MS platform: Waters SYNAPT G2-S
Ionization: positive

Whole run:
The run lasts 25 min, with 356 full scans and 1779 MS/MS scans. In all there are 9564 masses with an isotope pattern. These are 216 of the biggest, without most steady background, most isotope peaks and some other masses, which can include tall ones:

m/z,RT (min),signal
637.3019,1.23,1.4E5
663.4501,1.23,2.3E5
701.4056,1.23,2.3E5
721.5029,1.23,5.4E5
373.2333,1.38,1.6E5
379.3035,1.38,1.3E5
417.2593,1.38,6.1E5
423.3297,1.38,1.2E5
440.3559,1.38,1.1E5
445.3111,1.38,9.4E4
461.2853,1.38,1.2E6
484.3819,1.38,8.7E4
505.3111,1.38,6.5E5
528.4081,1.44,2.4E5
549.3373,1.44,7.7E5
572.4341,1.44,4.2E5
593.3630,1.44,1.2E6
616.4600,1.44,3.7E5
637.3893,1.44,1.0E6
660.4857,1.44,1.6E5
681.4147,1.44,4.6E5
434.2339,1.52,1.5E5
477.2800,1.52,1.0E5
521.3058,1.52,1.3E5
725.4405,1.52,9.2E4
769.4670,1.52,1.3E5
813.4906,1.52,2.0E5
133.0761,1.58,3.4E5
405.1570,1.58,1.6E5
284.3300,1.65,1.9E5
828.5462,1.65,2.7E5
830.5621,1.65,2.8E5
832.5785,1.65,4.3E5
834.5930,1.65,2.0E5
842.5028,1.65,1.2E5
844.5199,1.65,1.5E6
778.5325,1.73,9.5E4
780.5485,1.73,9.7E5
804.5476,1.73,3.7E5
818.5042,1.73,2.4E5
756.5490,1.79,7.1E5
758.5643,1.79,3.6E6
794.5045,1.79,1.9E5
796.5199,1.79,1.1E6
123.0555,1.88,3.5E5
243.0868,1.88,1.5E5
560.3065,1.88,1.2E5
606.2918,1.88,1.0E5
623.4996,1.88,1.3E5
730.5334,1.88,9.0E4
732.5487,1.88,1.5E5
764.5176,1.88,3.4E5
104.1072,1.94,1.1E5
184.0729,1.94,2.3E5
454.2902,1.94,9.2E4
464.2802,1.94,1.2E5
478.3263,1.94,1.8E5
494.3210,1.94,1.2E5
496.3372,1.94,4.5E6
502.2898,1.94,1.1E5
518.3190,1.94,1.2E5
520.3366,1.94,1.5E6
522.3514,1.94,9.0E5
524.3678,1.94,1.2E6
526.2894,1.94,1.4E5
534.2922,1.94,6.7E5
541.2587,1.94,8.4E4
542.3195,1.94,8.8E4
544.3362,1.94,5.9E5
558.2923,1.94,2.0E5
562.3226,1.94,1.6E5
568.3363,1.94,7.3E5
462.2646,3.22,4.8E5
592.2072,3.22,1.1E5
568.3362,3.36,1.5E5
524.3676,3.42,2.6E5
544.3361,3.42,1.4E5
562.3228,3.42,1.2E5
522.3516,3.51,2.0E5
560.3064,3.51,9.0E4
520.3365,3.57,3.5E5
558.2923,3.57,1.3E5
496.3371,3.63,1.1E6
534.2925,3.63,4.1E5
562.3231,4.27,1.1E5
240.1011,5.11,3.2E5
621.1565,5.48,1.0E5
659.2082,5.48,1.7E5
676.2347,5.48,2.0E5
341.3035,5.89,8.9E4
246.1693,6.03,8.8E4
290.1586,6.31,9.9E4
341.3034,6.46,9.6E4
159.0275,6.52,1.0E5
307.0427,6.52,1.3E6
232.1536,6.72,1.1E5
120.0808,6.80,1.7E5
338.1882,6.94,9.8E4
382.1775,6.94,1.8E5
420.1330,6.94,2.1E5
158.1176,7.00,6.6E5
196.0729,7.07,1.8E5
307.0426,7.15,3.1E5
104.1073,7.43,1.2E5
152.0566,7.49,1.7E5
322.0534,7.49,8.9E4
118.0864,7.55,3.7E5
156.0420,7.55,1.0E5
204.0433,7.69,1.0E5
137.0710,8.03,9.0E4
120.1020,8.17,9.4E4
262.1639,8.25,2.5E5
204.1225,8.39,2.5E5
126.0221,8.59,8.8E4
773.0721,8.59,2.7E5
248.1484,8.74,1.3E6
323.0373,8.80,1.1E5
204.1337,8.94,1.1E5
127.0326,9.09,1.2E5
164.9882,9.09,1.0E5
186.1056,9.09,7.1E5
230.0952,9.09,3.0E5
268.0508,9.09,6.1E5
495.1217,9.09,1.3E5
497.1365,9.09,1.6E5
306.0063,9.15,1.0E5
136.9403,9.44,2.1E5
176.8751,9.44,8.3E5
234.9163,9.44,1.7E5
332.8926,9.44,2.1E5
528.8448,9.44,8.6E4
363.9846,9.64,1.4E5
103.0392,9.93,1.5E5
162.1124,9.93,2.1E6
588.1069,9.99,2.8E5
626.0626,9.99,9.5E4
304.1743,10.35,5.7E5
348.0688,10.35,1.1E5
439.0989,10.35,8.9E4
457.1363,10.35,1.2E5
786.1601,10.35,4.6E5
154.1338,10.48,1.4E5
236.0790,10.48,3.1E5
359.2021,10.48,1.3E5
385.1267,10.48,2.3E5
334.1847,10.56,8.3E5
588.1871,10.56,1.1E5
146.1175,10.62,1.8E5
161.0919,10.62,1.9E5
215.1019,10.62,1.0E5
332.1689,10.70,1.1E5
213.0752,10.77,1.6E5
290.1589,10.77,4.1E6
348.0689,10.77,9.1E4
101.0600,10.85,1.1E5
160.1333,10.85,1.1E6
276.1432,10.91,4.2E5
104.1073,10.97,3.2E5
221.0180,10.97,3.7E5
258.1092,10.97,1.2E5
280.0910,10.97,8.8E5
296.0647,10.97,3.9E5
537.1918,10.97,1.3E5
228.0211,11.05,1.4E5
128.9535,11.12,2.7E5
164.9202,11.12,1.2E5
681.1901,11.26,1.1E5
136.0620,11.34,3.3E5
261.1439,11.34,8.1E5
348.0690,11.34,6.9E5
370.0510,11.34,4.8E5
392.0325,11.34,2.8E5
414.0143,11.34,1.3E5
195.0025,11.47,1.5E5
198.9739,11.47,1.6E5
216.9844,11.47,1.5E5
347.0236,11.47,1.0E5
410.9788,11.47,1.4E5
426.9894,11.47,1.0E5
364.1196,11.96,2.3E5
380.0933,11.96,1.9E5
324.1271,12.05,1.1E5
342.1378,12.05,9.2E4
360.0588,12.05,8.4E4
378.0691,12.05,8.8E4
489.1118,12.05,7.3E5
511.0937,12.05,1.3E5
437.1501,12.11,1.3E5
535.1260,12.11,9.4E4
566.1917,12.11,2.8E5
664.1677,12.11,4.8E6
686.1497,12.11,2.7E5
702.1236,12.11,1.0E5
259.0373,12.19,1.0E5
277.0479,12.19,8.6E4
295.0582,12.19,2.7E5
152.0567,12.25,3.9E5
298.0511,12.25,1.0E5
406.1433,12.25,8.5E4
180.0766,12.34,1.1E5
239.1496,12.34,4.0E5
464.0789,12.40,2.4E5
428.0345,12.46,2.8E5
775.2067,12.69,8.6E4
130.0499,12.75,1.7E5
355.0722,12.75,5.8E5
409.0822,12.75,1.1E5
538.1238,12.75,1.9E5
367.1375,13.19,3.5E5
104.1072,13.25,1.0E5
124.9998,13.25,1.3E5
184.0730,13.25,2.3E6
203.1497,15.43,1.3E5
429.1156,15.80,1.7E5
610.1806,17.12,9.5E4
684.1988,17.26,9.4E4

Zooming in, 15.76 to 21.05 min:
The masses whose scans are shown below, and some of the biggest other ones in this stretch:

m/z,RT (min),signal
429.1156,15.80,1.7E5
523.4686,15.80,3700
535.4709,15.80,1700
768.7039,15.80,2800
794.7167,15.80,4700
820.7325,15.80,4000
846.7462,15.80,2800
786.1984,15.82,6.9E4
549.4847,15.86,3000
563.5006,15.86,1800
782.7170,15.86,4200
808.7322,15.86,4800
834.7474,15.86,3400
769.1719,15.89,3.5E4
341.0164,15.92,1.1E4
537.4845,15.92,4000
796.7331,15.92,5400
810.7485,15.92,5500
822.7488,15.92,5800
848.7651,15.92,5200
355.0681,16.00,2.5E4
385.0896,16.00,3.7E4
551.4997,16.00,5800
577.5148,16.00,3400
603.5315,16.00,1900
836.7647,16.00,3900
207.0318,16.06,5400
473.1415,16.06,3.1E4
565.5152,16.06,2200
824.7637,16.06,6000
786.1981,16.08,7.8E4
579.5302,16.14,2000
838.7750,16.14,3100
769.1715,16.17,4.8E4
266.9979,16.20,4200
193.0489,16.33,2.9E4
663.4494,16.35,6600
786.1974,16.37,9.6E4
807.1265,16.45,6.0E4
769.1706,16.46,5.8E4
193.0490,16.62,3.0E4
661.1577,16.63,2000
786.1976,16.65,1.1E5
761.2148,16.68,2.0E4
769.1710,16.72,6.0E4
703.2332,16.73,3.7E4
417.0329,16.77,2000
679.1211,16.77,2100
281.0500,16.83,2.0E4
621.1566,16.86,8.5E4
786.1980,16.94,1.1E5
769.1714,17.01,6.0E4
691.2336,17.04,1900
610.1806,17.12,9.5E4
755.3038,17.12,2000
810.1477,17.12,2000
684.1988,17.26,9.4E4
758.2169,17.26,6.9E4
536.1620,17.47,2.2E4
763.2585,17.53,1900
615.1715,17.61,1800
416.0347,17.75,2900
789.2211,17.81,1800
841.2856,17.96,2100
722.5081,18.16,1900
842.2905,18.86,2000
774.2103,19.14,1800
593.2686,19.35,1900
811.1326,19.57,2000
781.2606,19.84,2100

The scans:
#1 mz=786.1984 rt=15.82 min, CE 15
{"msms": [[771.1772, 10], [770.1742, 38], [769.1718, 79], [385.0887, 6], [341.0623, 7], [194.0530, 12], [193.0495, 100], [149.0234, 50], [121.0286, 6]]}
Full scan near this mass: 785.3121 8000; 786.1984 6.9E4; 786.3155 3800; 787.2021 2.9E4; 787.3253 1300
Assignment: Tentative composition C40H36NO16+. Estimated probability 0.84.
Assigned peaks: 121.0286 C7H5O2+

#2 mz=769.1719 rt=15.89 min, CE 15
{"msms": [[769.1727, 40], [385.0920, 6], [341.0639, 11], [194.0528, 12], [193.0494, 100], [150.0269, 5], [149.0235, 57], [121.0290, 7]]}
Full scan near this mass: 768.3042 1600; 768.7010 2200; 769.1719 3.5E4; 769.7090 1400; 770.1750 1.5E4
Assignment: [M+H]+ of C40H32O16; best candidate, uncertain: O=C1OCCOC(=O)c2ccc(cc2)C(=O)OCCOC(=O)c2ccc(cc2)C(=O)OCCOC(=O)c2ccc(cc2)C(=O)OCCOC(=O)c2ccc1cc2. Estimated probability 0.54.
Assigned peaks: 769.1727 precursor | 385.0920 C20H17O8+ | 121.0290 C7H5O2+
Possible structures for C40H32O16 [M+H]+ (probability): O=C1OCCOC(=O)c2ccc(cc2)C(=O)OCCOC(=O)c2ccc(cc2)C(=O)OCCOC(=O)c2ccc(cc2)C(=O)OCCOC(=O)c2ccc1cc2, p=54% | other, p=46%

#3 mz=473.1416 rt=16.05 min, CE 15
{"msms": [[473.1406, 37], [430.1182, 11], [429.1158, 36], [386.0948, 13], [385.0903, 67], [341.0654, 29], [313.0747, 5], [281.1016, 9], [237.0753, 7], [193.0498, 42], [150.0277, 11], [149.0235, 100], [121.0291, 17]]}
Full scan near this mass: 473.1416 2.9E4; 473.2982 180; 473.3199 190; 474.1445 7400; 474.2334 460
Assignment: Likely formula C24H24O10 ([M+H]+, ion C24H25O10+). Estimated probability 0.89.
Assigned peaks: 473.1406 precursor | 341.0654 C18H13O7+ | 281.1016 C14H17O6+ | 237.0753 C12H13O5+ | 121.0291 C7H5O2+
Possible structures for C24H24O10 [M+H]+ (probability): O=C1OCCOCCOC(=O)c2ccc(cc2)C(=O)OCCOCCOC(=O)c2ccc1cc2, p=49% | O=C1OCCOCCOC(=O)c2cccc(c2)C(=O)OCCOCCOC(=O)c2cccc1c2, p=10% | O=C1OCCOCCOC(=O)c2ccccc2C(=O)OCCOCCOC(=O)c2ccccc21, p=5% | other, p=36%

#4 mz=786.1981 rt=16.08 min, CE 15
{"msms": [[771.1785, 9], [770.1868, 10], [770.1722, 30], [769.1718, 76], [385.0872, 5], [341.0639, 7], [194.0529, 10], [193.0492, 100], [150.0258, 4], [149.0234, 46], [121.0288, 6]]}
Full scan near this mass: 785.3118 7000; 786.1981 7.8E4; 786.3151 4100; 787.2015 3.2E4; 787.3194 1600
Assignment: Tentative composition C40H36NO16+. Estimated probability 0.84.
Assigned peaks: 770.1868 C40H34O16+• | 121.0288 C7H5O2+

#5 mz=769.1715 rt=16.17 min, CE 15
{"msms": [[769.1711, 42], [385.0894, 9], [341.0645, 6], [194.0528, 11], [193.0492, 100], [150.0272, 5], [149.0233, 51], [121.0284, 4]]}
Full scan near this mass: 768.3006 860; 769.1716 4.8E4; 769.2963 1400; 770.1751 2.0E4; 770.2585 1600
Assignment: [M+H]+ of C40H32O16; best candidate, uncertain: O=C1OCCOC(=O)c2ccc(cc2)C(=O)OCCOC(=O)c2ccc(cc2)C(=O)OCCOC(=O)c2ccc(cc2)C(=O)OCCOC(=O)c2ccc1cc2. Estimated probability 0.54.
Assigned peaks: 769.1711 precursor | 341.0645 C18H13O7+ | 121.0284 C7H5O2+
Possible structures for C40H32O16 [M+H]+ (probability): O=C1OCCOC(=O)c2ccc(cc2)C(=O)OCCOC(=O)c2ccc(cc2)C(=O)OCCOC(=O)c2ccc(cc2)C(=O)OCCOC(=O)c2ccc1cc2, p=54% | other, p=46%

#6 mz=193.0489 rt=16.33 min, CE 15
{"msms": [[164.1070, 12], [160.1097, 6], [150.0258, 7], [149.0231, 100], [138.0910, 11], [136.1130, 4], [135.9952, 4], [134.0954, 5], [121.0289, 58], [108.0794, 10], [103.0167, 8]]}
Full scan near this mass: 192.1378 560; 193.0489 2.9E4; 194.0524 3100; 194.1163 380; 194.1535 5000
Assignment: Tentative composition C10H9O4+. Estimated probability 0.76.
Assigned peaks: 121.0289 C7H5O2+ (C3H4O2 lost)

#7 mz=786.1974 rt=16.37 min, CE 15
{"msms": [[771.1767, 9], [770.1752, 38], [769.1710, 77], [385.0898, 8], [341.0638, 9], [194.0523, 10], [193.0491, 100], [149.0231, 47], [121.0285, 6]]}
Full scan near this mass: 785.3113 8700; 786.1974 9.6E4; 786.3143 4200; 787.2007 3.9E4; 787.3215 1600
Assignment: [M+NH4]+ of C40H32O16; best candidate, uncertain: O=C1OCCOC(=O)c2ccc(cc2)C(=O)OCCOC(=O)c2ccc(cc2)C(=O)OCCOC(=O)c2ccc(cc2)C(=O)OCCOC(=O)c2ccc1cc2. Estimated probability 0.53.
Assigned peaks: 121.0285 C7H5O2+
Possible structures for C40H32O16 [M+NH4]+ (probability): O=C1OCCOC(=O)c2ccc(cc2)C(=O)OCCOC(=O)c2ccc(cc2)C(=O)OCCOC(=O)c2ccc(cc2)C(=O)OCCOC(=O)c2ccc1cc2, p=53% | other, p=47%

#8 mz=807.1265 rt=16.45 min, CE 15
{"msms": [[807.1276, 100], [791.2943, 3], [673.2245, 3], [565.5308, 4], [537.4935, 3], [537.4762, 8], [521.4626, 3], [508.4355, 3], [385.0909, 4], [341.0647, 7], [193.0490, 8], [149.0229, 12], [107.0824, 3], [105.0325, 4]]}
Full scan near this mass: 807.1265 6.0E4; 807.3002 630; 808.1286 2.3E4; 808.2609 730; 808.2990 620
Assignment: Tentative composition C40H32KO16+. Another ion of the same compound would help confirm this.

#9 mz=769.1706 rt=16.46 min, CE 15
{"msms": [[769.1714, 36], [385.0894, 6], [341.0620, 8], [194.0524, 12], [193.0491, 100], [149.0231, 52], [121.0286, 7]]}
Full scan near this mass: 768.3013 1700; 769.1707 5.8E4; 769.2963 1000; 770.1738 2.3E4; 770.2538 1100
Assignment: [M+H]+ of C40H32O16; best candidate, uncertain: O=C1OCCOC(=O)c2ccc(cc2)C(=O)OCCOC(=O)c2ccc(cc2)C(=O)OCCOC(=O)c2ccc(cc2)C(=O)OCCOC(=O)c2ccc1cc2. Estimated probability 0.54.
Assigned peaks: 769.1714 precursor | 121.0286 C7H5O2+
Possible structures for C40H32O16 [M+H]+ (probability): O=C1OCCOC(=O)c2ccc(cc2)C(=O)OCCOC(=O)c2ccc(cc2)C(=O)OCCOC(=O)c2ccc(cc2)C(=O)OCCOC(=O)c2ccc1cc2, p=54% | other, p=46%

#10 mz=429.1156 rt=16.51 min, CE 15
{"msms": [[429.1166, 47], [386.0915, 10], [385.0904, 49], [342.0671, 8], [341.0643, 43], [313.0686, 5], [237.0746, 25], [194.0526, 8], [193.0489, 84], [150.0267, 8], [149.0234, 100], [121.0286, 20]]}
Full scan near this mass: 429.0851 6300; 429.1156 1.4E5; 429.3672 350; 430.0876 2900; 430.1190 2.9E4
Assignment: Likely formula C22H20O9 ([M+H]+, ion C22H21O9+). Estimated probability 0.95.
Assigned peaks: 429.1166 precursor | 385.0904 C20H17O8+ (C2H4O lost) | 121.0286 C7H5O2+

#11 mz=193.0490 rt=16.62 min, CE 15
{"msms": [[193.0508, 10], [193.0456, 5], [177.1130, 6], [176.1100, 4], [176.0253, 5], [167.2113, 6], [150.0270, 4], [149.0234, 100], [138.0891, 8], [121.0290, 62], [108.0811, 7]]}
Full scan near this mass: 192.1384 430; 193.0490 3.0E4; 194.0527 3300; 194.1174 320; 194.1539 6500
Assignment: Tentative composition C10H9O4+. Estimated probability 0.54.
Assigned peaks: 121.0290 C7H5O2+ (C3H4O2 lost)

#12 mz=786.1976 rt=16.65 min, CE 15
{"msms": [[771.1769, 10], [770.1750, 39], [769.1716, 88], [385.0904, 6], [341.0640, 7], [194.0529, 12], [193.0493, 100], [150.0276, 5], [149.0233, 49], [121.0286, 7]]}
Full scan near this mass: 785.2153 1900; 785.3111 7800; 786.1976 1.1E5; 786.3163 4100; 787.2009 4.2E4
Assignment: [M+NH4]+ of C40H32O16; best candidate, uncertain: O=C1OCCOC(=O)c2ccc(cc2)C(=O)OCCOC(=O)c2ccc(cc2)C(=O)OCCOC(=O)c2ccc(cc2)C(=O)OCCOC(=O)c2ccc1cc2. Estimated probability 0.53.
Assigned peaks: 385.0904 C20H17O8+ | 121.0286 C7H5O2+
Possible structures for C40H32O16 [M+NH4]+ (probability): O=C1OCCOC(=O)c2ccc(cc2)C(=O)OCCOC(=O)c2ccc(cc2)C(=O)OCCOC(=O)c2ccc(cc2)C(=O)OCCOC(=O)c2ccc1cc2, p=53% | other, p=47%

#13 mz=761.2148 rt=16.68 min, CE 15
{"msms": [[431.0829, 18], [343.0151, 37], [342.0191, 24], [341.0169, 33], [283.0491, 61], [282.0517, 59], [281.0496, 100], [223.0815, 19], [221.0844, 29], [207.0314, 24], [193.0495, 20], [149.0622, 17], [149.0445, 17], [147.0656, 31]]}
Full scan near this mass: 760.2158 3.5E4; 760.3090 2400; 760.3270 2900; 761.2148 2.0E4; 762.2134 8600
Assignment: Reads as siloxane background ion. Estimated probability 0.95.

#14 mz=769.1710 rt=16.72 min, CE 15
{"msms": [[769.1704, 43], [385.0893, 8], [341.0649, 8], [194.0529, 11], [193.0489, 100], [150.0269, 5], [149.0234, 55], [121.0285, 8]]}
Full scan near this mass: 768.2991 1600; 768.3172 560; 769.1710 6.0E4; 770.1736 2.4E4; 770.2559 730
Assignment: [M+H]+ of C40H32O16; best candidate, uncertain: O=C1OCCOC(=O)c2ccc(cc2)C(=O)OCCOC(=O)c2ccc(cc2)C(=O)OCCOC(=O)c2ccc(cc2)C(=O)OCCOC(=O)c2ccc1cc2. Estimated probability 0.54.
Assigned peaks: 769.1704 precursor | 341.0649 C18H13O7+ | 121.0285 C7H5O2+
Possible structures for C40H32O16 [M+H]+ (probability): O=C1OCCOC(=O)c2ccc(cc2)C(=O)OCCOC(=O)c2ccc(cc2)C(=O)OCCOC(=O)c2ccc(cc2)C(=O)OCCOC(=O)c2ccc1cc2, p=54% | other, p=46%

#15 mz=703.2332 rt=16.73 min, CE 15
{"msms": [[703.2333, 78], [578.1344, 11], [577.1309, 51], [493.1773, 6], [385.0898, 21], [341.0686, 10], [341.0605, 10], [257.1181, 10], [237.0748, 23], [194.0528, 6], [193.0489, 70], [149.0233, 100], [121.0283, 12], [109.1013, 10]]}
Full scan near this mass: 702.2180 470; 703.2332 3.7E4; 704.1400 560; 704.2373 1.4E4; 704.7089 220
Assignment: By mass alone: 109.1013 C8H13+.

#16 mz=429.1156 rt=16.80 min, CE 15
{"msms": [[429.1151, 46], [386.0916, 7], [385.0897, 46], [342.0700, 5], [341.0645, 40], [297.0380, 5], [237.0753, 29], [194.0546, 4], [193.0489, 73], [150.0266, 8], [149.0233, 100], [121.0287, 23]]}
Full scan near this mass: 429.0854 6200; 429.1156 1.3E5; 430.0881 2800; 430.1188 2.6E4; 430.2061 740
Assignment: Likely formula C22H20O9 ([M+H]+, ion C22H21O9+). Estimated probability 0.95. Likely class: Carboxylic acids and derivatives.
Assigned peaks: 429.1151 precursor | 341.0645 C18H13O7+ (C4H8O2 lost) | 237.0753 C12H13O5+ | 121.0287 C7H5O2+

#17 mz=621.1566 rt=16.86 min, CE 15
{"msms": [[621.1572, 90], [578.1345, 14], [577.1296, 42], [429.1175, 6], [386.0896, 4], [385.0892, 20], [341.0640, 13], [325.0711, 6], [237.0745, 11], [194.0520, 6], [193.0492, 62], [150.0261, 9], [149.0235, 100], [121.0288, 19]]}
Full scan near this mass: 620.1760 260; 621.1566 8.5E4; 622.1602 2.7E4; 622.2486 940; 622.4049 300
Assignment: [M+H]+ of C32H28O13; best candidate, uncertain: O=C1OCCOCCOC(=O)c2ccc(cc2)C(=O)OCCOC(=O)c2ccc(cc2)C(=O)OCCOC(=O)c2ccc1cc2. Estimated probability 0.57.
Assigned peaks: 621.1572 precursor | 429.1175 C22H21O9+ | 325.0711 C18H13O6+ | 121.0288 C7H5O2+
Possible structures for C32H28O13 [M+H]+ (probability): O=C1OCCOCCOC(=O)c2ccc(cc2)C(=O)OCCOC(=O)c2ccc(cc2)C(=O)OCCOC(=O)c2ccc1cc2, p=57% | other, p=43%

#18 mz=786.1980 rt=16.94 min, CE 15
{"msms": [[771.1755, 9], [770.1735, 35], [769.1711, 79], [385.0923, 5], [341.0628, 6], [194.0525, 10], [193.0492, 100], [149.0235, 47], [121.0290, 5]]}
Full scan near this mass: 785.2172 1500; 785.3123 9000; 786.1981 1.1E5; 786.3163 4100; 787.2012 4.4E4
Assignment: Tentative composition C40H36NO16+. Estimated probability 0.84.
Assigned peaks: 385.0923 C20H17O8+ | 121.0290 C7H5O2+

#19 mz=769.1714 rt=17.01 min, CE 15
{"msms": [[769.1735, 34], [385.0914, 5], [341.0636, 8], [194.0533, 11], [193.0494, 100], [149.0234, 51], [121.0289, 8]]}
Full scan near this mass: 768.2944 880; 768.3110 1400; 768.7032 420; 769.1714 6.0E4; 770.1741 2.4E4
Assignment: [M+H]+ of C40H32O16; best candidate, uncertain: O=C1OCCOC(=O)c2ccc(cc2)C(=O)OCCOC(=O)c2ccc(cc2)C(=O)OCCOC(=O)c2ccc(cc2)C(=O)OCCOC(=O)c2ccc1cc2. Estimated probability 0.54.
Assigned peaks: 769.1735 precursor | 385.0914 C20H17O8+ | 121.0289 C7H5O2+
Possible structures for C40H32O16 [M+H]+ (probability): O=C1OCCOC(=O)c2ccc(cc2)C(=O)OCCOC(=O)c2ccc(cc2)C(=O)OCCOC(=O)c2ccc(cc2)C(=O)OCCOC(=O)c2ccc1cc2, p=54% | other, p=46%

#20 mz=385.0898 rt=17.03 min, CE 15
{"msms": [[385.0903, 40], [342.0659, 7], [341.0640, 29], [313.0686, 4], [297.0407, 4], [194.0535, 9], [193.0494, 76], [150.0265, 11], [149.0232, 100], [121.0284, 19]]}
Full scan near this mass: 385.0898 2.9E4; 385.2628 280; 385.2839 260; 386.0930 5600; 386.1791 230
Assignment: Composition C20H17O8+; not identified further. Estimated probability 0.94.
Assigned peaks: 385.0903 precursor | 121.0284 C7H5O2+

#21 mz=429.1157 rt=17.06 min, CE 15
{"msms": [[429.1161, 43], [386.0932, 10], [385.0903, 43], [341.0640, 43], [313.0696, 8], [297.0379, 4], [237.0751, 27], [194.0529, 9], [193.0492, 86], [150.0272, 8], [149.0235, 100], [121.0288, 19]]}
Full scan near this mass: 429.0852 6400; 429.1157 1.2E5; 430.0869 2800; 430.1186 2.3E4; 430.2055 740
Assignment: Likely formula C22H20O9 ([M+H]+, ion C22H21O9+). Estimated probability 0.95. Likely class: Carboxylic acids and derivatives.
Assigned peaks: 429.1161 precursor | 313.0696 C17H13O6+ | 237.0751 C12H13O5+ | 121.0288 C7H5O2+

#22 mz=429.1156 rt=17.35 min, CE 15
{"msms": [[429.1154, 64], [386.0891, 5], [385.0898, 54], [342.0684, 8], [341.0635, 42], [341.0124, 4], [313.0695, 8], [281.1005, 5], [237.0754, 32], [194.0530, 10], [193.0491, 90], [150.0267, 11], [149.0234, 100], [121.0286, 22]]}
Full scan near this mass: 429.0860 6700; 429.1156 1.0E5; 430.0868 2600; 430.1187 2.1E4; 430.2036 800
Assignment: Unknown.

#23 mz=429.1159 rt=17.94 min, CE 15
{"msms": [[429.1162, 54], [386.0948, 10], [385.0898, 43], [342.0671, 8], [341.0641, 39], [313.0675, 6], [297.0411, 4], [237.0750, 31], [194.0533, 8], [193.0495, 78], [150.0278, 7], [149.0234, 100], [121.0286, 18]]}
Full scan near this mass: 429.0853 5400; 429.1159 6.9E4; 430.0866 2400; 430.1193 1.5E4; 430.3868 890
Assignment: Likely formula C22H20O9 ([M+H]+, ion C22H21O9+). Estimated probability 0.95. Likely class: Carboxylic acids and derivatives.
Assigned peaks: 429.1162 precursor | 237.0750 C12H13O5+ | 121.0286 C7H5O2+

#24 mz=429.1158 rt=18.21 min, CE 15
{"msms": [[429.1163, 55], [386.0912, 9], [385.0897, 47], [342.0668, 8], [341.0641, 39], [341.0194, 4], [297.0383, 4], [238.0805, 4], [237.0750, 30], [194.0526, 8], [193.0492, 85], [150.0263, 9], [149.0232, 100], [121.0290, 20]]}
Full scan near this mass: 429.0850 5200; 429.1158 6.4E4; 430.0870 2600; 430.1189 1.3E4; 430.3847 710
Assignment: Likely formula C22H20O9 ([M+H]+, ion C22H21O9+). Estimated probability 0.95. Likely class: Carboxylic acids and derivatives.
Assigned peaks: 429.1163 precursor | 297.0383 C16H9O6+ | 237.0750 C12H13O5+ | 121.0290 C7H5O2+

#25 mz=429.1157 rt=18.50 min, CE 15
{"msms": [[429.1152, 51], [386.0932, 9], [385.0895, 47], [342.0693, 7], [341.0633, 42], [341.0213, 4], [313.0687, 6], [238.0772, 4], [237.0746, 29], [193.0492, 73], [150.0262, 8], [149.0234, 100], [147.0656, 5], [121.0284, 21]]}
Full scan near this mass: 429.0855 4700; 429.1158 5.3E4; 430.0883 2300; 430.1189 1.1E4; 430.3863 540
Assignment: Not annotated.

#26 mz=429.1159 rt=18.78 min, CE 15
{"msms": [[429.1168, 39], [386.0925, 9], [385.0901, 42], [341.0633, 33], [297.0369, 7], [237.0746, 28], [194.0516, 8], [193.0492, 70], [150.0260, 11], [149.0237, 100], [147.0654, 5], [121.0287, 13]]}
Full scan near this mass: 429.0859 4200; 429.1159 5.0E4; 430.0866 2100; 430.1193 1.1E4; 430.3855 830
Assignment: Likely formula C22H20O9 ([M+H]+, ion C22H21O9+). Estimated probability 0.95.
Assigned peaks: 429.1168 precursor | 147.0654 C6H11O4+ | 121.0287 C7H5O2+

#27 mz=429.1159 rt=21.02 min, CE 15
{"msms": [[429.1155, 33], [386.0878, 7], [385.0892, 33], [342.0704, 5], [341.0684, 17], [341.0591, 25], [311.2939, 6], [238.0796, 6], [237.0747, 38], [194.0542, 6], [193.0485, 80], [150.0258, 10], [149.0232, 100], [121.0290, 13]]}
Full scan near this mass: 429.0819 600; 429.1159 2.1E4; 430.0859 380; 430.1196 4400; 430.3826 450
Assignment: Unassigned.

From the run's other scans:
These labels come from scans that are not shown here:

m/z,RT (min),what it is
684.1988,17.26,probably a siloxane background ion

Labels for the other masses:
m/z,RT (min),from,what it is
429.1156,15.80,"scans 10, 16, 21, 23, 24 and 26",probably C22H20O9 [M+H]+
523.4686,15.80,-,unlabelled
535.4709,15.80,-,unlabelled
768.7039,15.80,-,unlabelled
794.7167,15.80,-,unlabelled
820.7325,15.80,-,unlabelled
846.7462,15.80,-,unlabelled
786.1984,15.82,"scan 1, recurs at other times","tentatively C40H36NO16+ (perhaps background, or a peak's tail)"
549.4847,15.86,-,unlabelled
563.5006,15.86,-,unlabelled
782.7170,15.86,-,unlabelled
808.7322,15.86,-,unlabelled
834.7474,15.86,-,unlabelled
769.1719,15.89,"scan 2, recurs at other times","tentatively O=C1OCCOC(=O)c2ccc(cc2)C(=O)OCCOC(=O)c2ccc(cc2)C(=O)OCCOC(=O)c2ccc(cc2)C(=O)OCCOC(=O)c2ccc1cc2, C40H32O16 [M+H]+, usually a lab contaminant (perhaps background, or a peak's tail)"
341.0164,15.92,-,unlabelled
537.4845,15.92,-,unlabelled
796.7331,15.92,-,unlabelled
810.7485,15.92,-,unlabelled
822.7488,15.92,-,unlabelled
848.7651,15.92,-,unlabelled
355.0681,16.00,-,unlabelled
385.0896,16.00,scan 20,C20H17O8+
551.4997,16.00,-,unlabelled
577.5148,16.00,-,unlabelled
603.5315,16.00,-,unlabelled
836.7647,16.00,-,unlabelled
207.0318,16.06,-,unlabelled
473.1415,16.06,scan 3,probably C24H24O10 [M+H]+
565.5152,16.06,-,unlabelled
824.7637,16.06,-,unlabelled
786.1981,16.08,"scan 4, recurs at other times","tentatively C40H36NO16+ (perhaps background, or a peak's tail)"
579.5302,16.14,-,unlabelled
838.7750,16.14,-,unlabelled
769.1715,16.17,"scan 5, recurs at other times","tentatively O=C1OCCOC(=O)c2ccc(cc2)C(=O)OCCOC(=O)c2ccc(cc2)C(=O)OCCOC(=O)c2ccc(cc2)C(=O)OCCOC(=O)c2ccc1cc2, C40H32O16 [M+H]+, usually a lab contaminant (perhaps background, or a peak's tail)"
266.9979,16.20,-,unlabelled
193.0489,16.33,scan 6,tentatively C10H9O4+
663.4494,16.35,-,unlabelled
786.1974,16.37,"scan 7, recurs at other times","tentatively O=C1OCCOC(=O)c2ccc(cc2)C(=O)OCCOC(=O)c2ccc(cc2)C(=O)OCCOC(=O)c2ccc(cc2)C(=O)OCCOC(=O)c2ccc1cc2, C40H32O16 [M+NH4]+, usually a lab contaminant (perhaps background, or a peak's tail)"
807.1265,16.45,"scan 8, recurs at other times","tentatively C40H32KO16+ (perhaps background, or a peak's tail)"
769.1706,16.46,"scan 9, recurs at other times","tentatively O=C1OCCOC(=O)c2ccc(cc2)C(=O)OCCOC(=O)c2ccc(cc2)C(=O)OCCOC(=O)c2ccc(cc2)C(=O)OCCOC(=O)c2ccc1cc2, C40H32O16 [M+H]+, usually a lab contaminant (perhaps background, or a peak's tail)"
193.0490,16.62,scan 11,tentatively C10H9O4+
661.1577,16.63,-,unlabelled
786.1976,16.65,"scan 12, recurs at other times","tentatively O=C1OCCOC(=O)c2ccc(cc2)C(=O)OCCOC(=O)c2ccc(cc2)C(=O)OCCOC(=O)c2ccc(cc2)C(=O)OCCOC(=O)c2ccc1cc2, C40H32O16 [M+NH4]+, usually a lab contaminant (perhaps background, or a peak's tail)"
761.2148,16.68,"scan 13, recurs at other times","probably a siloxane background ion (perhaps background, or a peak's tail)"
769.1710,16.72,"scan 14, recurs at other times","tentatively O=C1OCCOC(=O)c2ccc(cc2)C(=O)OCCOC(=O)c2ccc(cc2)C(=O)OCCOC(=O)c2ccc(cc2)C(=O)OCCOC(=O)c2ccc1cc2, C40H32O16 [M+H]+, usually a lab contaminant (perhaps background, or a peak's tail)"
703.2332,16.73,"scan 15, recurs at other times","unlabelled (perhaps background, or a peak's tail)"
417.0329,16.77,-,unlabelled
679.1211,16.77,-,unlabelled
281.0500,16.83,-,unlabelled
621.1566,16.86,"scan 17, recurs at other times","tentatively O=C1OCCOCCOC(=O)c2ccc(cc2)C(=O)OCCOC(=O)c2ccc(cc2)C(=O)OCCOC(=O)c2ccc1cc2, C32H28O13 [M+H]+, usually a lab contaminant (perhaps background, or a peak's tail)"
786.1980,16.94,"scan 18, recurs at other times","tentatively C40H36NO16+ (perhaps background, or a peak's tail)"
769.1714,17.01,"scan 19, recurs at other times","tentatively O=C1OCCOC(=O)c2ccc(cc2)C(=O)OCCOC(=O)c2ccc(cc2)C(=O)OCCOC(=O)c2ccc(cc2)C(=O)OCCOC(=O)c2ccc1cc2, C40H32O16 [M+H]+, usually a lab contaminant (perhaps background, or a peak's tail)"
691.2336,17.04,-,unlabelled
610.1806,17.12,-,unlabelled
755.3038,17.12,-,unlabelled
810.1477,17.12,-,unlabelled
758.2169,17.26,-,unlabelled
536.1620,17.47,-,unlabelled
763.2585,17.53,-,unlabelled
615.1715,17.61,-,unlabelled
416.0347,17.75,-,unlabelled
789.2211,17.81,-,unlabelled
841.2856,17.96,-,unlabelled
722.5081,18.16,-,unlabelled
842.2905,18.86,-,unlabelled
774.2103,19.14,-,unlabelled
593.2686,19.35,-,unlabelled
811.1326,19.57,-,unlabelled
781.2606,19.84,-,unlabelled